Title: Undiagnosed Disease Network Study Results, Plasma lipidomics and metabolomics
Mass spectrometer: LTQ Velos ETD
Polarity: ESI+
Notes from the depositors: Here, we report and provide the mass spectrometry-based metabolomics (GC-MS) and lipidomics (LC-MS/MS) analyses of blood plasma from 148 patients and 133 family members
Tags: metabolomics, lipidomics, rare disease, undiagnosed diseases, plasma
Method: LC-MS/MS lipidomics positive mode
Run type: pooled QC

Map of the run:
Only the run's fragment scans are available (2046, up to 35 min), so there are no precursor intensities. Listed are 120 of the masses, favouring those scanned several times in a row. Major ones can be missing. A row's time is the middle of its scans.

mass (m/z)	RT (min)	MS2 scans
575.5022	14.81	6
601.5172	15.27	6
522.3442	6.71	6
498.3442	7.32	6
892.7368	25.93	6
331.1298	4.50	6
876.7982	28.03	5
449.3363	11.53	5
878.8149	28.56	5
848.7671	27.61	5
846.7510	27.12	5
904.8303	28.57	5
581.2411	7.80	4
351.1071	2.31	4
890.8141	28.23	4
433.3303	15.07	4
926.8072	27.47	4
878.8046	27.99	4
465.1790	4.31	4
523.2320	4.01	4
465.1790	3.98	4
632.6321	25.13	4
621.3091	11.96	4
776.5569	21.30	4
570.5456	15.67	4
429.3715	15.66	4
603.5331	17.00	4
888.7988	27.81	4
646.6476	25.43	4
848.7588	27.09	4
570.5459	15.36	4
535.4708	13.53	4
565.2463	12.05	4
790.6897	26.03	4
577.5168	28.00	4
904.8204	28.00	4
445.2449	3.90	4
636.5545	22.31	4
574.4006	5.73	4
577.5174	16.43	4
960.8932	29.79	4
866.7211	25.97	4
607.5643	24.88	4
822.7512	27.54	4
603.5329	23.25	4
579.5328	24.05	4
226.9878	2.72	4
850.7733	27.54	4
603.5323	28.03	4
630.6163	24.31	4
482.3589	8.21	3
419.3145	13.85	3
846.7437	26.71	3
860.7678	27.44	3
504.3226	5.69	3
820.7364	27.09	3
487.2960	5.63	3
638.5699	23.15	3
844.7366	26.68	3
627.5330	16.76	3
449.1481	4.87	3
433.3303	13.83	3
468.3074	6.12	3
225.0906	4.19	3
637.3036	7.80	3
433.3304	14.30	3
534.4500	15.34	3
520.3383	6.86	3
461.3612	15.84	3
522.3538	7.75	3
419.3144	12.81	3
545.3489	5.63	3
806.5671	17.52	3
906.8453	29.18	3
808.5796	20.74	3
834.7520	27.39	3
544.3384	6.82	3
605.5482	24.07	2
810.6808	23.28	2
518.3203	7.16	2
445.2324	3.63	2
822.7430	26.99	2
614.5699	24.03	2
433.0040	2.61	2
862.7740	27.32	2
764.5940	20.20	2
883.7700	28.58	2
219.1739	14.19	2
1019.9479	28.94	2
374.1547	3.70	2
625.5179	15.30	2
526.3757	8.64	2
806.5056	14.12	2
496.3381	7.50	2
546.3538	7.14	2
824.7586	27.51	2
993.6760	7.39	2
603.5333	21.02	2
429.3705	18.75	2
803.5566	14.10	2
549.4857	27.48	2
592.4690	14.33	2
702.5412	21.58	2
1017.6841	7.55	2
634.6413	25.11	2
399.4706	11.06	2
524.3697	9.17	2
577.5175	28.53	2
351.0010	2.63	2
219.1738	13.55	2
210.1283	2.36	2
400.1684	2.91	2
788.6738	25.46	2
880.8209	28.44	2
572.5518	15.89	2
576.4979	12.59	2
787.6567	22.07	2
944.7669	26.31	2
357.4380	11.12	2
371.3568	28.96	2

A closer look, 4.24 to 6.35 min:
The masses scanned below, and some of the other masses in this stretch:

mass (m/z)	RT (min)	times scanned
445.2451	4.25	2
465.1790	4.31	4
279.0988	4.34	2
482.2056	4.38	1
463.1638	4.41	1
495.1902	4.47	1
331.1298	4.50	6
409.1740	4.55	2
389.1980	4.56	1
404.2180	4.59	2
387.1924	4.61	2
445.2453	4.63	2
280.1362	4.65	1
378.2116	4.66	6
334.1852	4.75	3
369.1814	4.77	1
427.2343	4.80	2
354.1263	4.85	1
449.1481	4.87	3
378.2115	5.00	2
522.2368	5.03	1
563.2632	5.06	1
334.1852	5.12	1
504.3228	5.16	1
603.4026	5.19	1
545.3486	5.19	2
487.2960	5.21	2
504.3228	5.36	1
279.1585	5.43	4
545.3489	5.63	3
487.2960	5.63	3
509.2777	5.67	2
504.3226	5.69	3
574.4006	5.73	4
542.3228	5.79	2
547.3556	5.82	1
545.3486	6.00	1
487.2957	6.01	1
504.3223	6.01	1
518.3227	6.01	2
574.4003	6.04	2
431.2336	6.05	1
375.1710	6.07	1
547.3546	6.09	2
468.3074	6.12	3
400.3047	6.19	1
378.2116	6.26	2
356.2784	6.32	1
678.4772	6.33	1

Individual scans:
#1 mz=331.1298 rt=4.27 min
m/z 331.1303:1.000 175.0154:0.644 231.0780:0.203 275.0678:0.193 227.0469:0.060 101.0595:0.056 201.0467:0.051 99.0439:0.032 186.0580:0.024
Tentative composition C15H24O6P+. (p = 0.50).
Peak formulas, by exact mass: 99.0439 C5H7O2+; 101.0595 C5H9O2+; 175.0154 C6H8O4P+; 227.0469 C10H12O4P+; 231.0780 C10H16O4P+; 275.0678 C11H16O6P+ loss of C4H8; 331.1303 C15H24O6P+ precursor
Ranked candidates for C15H23O6P [M+H]+: CCCCOP(=O)(OCC1(CO)COC1)Oc1ccccc1 (in silico) 15%; not listed 85%

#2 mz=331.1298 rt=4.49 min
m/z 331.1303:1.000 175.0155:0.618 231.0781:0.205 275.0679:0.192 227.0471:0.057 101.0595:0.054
Tentative composition C15H24O6P+. (p = 0.50).
Peak formulas, by exact mass: 101.0595 C5H9O2+; 175.0155 C6H8O4P+; 227.0471 C10H12O4P+; 231.0781 C10H16O4P+; 275.0679 C11H16O6P+ loss of C4H8; 331.1303 C15H24O6P+ precursor
Ranked candidates for C15H23O6P [M+H]+: CCCCOP(=O)(OCC1(CO)COC1)Oc1ccccc1 (in silico) 15%; not listed 85%

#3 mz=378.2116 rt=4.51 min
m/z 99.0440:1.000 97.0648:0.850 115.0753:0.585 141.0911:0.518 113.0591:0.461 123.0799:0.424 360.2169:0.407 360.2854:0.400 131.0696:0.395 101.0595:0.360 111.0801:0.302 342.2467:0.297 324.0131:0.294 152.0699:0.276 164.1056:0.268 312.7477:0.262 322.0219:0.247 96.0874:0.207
Tentative composition C17H32NO8+. This scan alone may not settle the call. (p = 0.80).
Peak formulas, by exact mass: 97.0648 C6H9O+; 99.0440 C5H7O2+; 101.0595 C5H9O2+; 111.0801 C7H11O+; 113.0591 C6H9O2+; 115.0753 C6H11O2+; 123.0799 C8H11O+; 131.0696 C6H11O3+; 141.0911 C8H13O2+; 152.0699 C8H10NO2+

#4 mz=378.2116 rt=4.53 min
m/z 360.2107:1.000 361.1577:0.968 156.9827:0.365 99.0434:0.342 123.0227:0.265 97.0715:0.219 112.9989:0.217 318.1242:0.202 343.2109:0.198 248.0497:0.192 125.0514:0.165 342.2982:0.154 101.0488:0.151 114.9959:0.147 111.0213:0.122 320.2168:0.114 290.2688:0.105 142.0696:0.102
Tentative composition C17H32NO8+. This scan alone may not settle the call. Some main peaks are unassigned, so the spectrum may be mixed.

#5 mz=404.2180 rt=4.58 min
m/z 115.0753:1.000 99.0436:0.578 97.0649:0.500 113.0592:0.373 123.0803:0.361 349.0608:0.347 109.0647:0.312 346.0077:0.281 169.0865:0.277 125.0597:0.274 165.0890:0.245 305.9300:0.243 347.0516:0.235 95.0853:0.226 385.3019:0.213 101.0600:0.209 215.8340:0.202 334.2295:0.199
Low-mass fragments fit 125.0597 C7H9O2+, 123.0803 C8H11O+, 115.0753 C6H11O2+, 113.0592 C6H9O2+, 109.0647 C7H9O+, 101.0600 C5H9O2+, 99.0436 C5H7O2+, 97.0649 C6H9O+, 95.0853 C7H11+.

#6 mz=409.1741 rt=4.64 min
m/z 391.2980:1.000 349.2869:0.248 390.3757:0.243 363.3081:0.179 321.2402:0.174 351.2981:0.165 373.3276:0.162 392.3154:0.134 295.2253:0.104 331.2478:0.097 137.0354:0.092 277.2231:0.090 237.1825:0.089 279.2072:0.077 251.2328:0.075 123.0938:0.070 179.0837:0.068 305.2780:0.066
Tentative composition C23H25N2O5+. This scan alone may not settle the call. Some main peaks are unassigned, so the spectrum may be mixed.

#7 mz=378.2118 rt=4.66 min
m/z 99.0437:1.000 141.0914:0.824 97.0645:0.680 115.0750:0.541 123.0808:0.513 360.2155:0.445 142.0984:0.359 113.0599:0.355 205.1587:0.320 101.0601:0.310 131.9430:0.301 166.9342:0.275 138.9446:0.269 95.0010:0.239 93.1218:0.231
Tentative composition C17H32NO8+. This scan alone may not settle the call. (p = 0.78).
Peak formulas, by exact mass: 95.0010 C4HNO2+•; 97.0645 C6H9O+; 99.0437 C5H7O2+; 101.0601 C5H9O2+; 113.0599 C6H9O2+; 115.0750 C6H11O2+; 123.0808 C8H11O+; 141.0914 C8H13O2+; 205.1587 C14H21O+

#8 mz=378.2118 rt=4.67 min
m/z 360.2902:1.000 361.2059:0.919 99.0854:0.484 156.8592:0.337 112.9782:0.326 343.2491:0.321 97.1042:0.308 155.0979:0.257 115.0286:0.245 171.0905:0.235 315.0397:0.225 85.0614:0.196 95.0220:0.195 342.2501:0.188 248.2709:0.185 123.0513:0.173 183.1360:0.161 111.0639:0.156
Tentative composition C17H32NO8+. This scan alone may not settle the call. Some main peaks are unassigned, so the spectrum may be mixed.

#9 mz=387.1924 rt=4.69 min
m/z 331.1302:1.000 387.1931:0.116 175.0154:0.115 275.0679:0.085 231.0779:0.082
Tentative composition C22H23N6O+. Possibly formed in the source. (p = 0.73).
Peak formulas, by exact mass: 331.1302 C18H15N6O+ loss of C4H8; 387.1931 C22H23N6O+ precursor

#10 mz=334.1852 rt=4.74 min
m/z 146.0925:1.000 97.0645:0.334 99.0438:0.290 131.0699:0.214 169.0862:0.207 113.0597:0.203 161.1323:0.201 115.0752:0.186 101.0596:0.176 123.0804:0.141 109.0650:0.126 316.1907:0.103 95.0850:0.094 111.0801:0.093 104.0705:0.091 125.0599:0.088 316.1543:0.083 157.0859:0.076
Likely formula C15H24O7 ([M+NH4]+, ion C15H28NO7+). This scan alone may not settle the call. (p = 0.75).
Peak formulas, by exact mass: 95.0850 C7H11+; 97.0645 C6H9O+; 99.0438 C5H7O2+; 101.0596 C5H9O2+; 109.0650 C7H9O+; 111.0801 C7H11O+; 113.0597 C6H9O2+; 115.0752 C6H11O2+; 123.0804 C8H11O+; 125.0599 C7H9O2+; 131.0699 C6H11O3+; 157.0859 C8H13O3+; 161.1323 C12H17+; 169.0862 C9H13O3+

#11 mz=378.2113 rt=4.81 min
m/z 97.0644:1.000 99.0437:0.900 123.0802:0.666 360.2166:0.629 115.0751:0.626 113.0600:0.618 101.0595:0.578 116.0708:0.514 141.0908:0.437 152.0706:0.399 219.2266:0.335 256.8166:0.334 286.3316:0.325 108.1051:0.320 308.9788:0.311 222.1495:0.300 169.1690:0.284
Tentative composition C17H32NO8+. (p = 0.75).
Peak formulas, by exact mass: 97.0644 C6H9O+; 99.0437 C5H7O2+; 101.0595 C5H9O2+; 113.0600 C6H9O2+; 115.0751 C6H11O2+; 116.0708 C5H10NO2+; 123.0802 C8H11O+; 141.0908 C8H13O2+; 152.0706 C8H10NO2+

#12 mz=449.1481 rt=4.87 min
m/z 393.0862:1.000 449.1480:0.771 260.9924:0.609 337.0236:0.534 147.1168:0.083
Losses from the precursor: C4H8 to 393.0862. Low-mass fragments fit 147.1168 C11H15+. Formula candidates: C19H31O8P2+ 0.18.

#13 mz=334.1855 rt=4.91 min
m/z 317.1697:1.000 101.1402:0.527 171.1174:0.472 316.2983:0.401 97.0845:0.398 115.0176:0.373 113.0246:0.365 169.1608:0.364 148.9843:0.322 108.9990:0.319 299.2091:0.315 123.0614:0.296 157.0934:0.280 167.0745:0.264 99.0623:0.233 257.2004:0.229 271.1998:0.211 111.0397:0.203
Composition C15H28NO7+; not identified further. This scan alone may not settle the call. Some main peaks are unassigned, so the spectrum may be mixed.

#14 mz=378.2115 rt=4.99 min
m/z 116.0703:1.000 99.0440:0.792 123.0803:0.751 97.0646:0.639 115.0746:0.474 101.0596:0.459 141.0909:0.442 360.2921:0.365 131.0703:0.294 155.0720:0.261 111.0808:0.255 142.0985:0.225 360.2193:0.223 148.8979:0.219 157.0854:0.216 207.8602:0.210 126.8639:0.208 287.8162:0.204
Tentative composition C17H32NO8+. This scan alone may not settle the call. (p = 0.75).
Peak formulas, by exact mass: 97.0646 C6H9O+; 99.0440 C5H7O2+; 101.0596 C5H9O2+; 111.0808 C7H11O+; 115.0746 C6H11O2+; 116.0703 C5H10NO2+; 123.0803 C8H11O+; 131.0703 C6H11O3+; 141.0909 C8H13O2+; 155.0720 C11H9N+•; 157.0854 C8H13O3+

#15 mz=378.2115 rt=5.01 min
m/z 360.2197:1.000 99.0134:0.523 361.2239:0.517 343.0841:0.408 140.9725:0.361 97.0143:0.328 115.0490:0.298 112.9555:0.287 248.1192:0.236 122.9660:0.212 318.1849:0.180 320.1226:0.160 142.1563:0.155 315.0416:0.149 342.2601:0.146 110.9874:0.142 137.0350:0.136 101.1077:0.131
Tentative composition C17H32NO8+. This scan alone may not settle the call. Some main peaks are unassigned, so the spectrum may be mixed.

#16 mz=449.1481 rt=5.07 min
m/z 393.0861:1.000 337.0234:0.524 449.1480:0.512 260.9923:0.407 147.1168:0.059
Losses from the precursor: C4H8 to 393.0861. Low-mass fragments fit 147.1168 C11H15+. Formula candidates: C19H31O8P2+ 0.15.

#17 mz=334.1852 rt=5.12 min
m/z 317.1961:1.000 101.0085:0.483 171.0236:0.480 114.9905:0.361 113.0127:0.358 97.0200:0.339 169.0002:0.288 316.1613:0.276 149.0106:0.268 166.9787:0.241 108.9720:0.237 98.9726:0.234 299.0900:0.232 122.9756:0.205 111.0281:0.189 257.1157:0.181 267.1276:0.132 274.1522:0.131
Composition C15H28NO7+; not identified further. This scan alone may not settle the call. Some main peaks are unassigned, so the spectrum may be mixed.

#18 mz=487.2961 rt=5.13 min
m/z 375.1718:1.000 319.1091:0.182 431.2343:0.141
[M+H]+ of C29H43O4P; best candidate, uncertain: CC(C)(C)c1cc2c(c(C(C)(C)C)c1)OP(=O)(O)Oc1c(cc(C(C)(C)C)cc1C(C)(C)C)C2. (p = 0.53). Likely class: Organic phosphoric acids and derivatives.
Peak formulas, by exact mass: 319.1091 C17H20O4P+; 375.1718 C21H28O4P+; 431.2343 C25H36O4P+ loss of C4H8
Ranked candidates for C29H43O4P [M+H]+: CC(C)(C)c1cc2c(c(C(C)(C)C)c1)OP(=O)(O)Oc1c(cc(C(C)(C)C)cc1C(C)(C)C)C2 53%; CC(C)(C)c1ccc2c(C(C)(C)C)c1Cc1c(C(C)(C)C)ccc(c1C(C)(C)C)OP(=O)(O)O2 4%; COP1(=O)Oc2c(cc(C(C)(C)C)cc2C(C)(C)C)-c2cc(C(C)(C)C)cc(C(C)(C)C)c2O1 4%; CC(C)(C)c1cc2c(c(C(C)(C)C)c1)Cc1c(cc(C(C)(C)C)cc1C(C)(C)C)OP(=O)(O)O2 4%; not listed 35%

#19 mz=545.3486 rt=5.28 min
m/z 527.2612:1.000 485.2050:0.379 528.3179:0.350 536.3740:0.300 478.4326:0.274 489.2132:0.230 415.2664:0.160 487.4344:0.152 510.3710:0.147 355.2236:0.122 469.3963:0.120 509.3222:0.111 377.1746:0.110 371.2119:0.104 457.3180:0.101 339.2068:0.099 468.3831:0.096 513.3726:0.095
Tentative composition C31H50N2O4P+. Another ion of the same compound would help confirm this. Some main peaks are unassigned, so the spectrum may be mixed.

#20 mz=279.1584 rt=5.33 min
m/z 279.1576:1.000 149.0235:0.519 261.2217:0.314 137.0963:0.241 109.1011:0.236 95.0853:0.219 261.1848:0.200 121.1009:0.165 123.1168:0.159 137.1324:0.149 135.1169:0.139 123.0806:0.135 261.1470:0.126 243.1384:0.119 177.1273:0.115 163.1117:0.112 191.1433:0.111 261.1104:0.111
Likely formula C16H22O4 ([M+H]+, ion C16H23O4+). (p = 0.95).
Peak formulas, by exact mass: 95.0853 C7H11+; 109.1011 C8H13+; 121.1009 C9H13+; 123.0806 C8H11O+; 123.1168 C9H15+; 135.1169 C10H15+; 137.0963 C9H13O+; 137.1324 C10H17+; 149.0235 C8H5O3+; 163.1117 C11H15O+; 177.1273 C12H17O+; 191.1433 C13H19O+ loss of C3H4O3; 243.1384 C16H19O2+ loss of 2 H2O; 279.1576 C16H23O4+ precursor
Ranked candidates for C16H22O4 [M+H]+: Dibutyl phthalate, CCCCOC(=O)c1ccccc1C(=O)OCCCC 12%; not listed 88%

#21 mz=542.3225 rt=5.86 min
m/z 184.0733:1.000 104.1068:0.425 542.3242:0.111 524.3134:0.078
LPC 20:5, C28H48NO7P, [M+H]+; lysophosphatidylcholine by its class-specific fragments. The chain is known only by its carbons and double bonds.
Peak formulas, by exact mass: 104.1068 C5H14NO+; 184.0733 C5H15NO4P+; 524.3134 C28H47NO6P+ loss of H2O; 542.3242 C28H49NO7P+ precursor

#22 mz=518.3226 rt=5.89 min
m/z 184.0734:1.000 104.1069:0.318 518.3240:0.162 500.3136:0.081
Level 3: LPC 18:3 | C26H48NO7P | [M+H]+.
Peak formulas, by exact mass: 104.1069 C5H14NO+; 184.0734 C5H15NO4P+; 500.3136 C26H47NO6P+ loss of H2O; 518.3240 C26H49NO7P+ precursor

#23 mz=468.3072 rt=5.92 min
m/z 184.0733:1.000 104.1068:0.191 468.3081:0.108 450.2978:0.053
Level 3: LPC 14:0 | C22H46NO7P | [M+H]+.
Peak formulas, by exact mass: 104.1068 C5H14NO+; 184.0733 C5H15NO4P+; 450.2978 C22H45NO6P+ loss of H2O; 468.3081 C22H47NO7P+ precursor

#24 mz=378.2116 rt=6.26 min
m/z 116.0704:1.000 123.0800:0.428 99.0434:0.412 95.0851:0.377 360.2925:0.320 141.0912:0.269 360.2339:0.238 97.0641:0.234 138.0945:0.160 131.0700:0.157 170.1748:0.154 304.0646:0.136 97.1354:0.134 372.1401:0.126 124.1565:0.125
Low-mass fragments fit 141.0912 C8H13O2+, 131.0700 C6H11O3+, 123.0800 C8H11O+, 116.0704 C5H10NO2+, 95.0851 C7H11+.

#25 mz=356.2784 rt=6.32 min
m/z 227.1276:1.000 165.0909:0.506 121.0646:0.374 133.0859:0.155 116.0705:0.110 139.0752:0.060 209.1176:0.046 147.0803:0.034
Composition C20H38NO4+; not identified further. (p = 1.00). Likely class: Benzene and substituted derivatives.
Peak formulas, by exact mass: 121.0646 C8H9O+; 139.0752 C8H11O2+; 165.0909 C10H13O2+; 227.1276 C12H19O4+

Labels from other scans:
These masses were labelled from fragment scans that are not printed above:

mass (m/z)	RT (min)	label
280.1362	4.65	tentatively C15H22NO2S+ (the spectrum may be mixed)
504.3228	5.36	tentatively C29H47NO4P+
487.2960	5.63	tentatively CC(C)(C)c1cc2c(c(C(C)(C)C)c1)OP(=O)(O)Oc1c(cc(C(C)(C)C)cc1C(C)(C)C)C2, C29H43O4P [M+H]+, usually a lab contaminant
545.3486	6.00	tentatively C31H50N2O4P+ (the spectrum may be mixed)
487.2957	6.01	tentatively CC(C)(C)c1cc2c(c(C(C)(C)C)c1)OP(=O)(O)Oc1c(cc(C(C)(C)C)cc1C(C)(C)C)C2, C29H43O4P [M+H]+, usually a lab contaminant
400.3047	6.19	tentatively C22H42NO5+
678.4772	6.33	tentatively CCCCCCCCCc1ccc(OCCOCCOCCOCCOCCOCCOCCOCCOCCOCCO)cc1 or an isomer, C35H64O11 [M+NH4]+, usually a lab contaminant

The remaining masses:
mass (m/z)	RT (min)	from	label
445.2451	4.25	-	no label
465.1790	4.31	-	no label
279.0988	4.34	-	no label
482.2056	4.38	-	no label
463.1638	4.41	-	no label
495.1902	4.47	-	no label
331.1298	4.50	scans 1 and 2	tentatively C15H24O6P+
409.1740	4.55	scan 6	tentatively C23H25N2O5+ (the spectrum may be mixed)
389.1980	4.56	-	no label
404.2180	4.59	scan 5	no label
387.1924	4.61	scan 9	tentatively C22H23N6O+
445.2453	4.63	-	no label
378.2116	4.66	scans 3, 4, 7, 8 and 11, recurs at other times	tentatively C17H32NO8+ (perhaps background, or a peak's tail)
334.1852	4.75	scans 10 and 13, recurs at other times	probably C15H24O7 [M+NH4]+ (perhaps background, or a peak's tail)
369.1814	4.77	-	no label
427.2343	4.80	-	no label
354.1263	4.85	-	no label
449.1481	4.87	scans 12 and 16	no label
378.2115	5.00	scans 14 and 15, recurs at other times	tentatively C17H32NO8+ (perhaps background, or a peak's tail)
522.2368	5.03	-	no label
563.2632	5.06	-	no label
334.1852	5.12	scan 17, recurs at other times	probably C15H28NO7+ (the spectrum may be mixed) (perhaps background, or a peak's tail)
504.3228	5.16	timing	probably [M+NH4]+ of the molecule that gives 487.2960 (C29H43O4P), usually a lab contaminant
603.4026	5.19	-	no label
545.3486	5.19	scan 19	tentatively C31H50N2O4P+ (the spectrum may be mixed)
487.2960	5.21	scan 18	tentatively CC(C)(C)c1cc2c(c(C(C)(C)C)c1)OP(=O)(O)Oc1c(cc(C(C)(C)C)cc1C(C)(C)C)C2, C29H43O4P [M+H]+, usually a lab contaminant
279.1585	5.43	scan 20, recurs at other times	probably C16H22O4 [M+H]+ (perhaps background, or a peak's tail)
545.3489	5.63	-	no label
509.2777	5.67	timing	probably [M+Na]+ of the molecule that gives 487.2960 (C29H43O4P), usually a lab contaminant
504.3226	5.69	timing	probably [M+NH4]+ of the molecule that gives 487.2960 (C29H43O4P), usually a lab contaminant
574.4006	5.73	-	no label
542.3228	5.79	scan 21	LPC 20:5, C28H48NO7P [M+H]+
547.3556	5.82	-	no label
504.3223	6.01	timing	probably [M+NH4]+ of the molecule that gives 487.2957 (C29H43O4P), usually a lab contaminant
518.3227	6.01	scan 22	LPC 18:3, C26H48NO7P [M+H]+
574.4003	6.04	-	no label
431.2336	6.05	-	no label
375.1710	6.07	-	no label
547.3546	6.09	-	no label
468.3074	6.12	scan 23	LPC 14:0, C22H46NO7P [M+H]+
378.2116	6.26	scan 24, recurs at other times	no label (perhaps background, or a peak's tail)
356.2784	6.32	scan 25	C20H38NO4+

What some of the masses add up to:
- At 5.21 min, 2 masses probably come from one molecule, tentatively CC(C)(C)c1cc2c(c(C(C)(C)C)c1)OP(=O)(O)Oc1c(cc(C(C)(C)C)cc1C(C)(C)C)C2 (C29H43O4P), usually a lab contaminant: 487.2960 [M+H]+ and 504.3228 [M+NH4]+.
- At 5.63 min, 3 masses probably come from one molecule, tentatively CC(C)(C)c1cc2c(c(C(C)(C)C)c1)OP(=O)(O)Oc1c(cc(C(C)(C)C)cc1C(C)(C)C)C2 (C29H43O4P), usually a lab contaminant: 487.2960 [M+H]+, 509.2777 [M+Na]+ and 504.3226 [M+NH4]+.
- At 6.01 min, 2 masses probably come from one molecule, tentatively CC(C)(C)c1cc2c(c(C(C)(C)C)c1)OP(=O)(O)Oc1c(cc(C(C)(C)C)cc1C(C)(C)C)C2 (C29H43O4P), usually a lab contaminant: 487.2957 [M+H]+ and 504.3223 [M+NH4]+.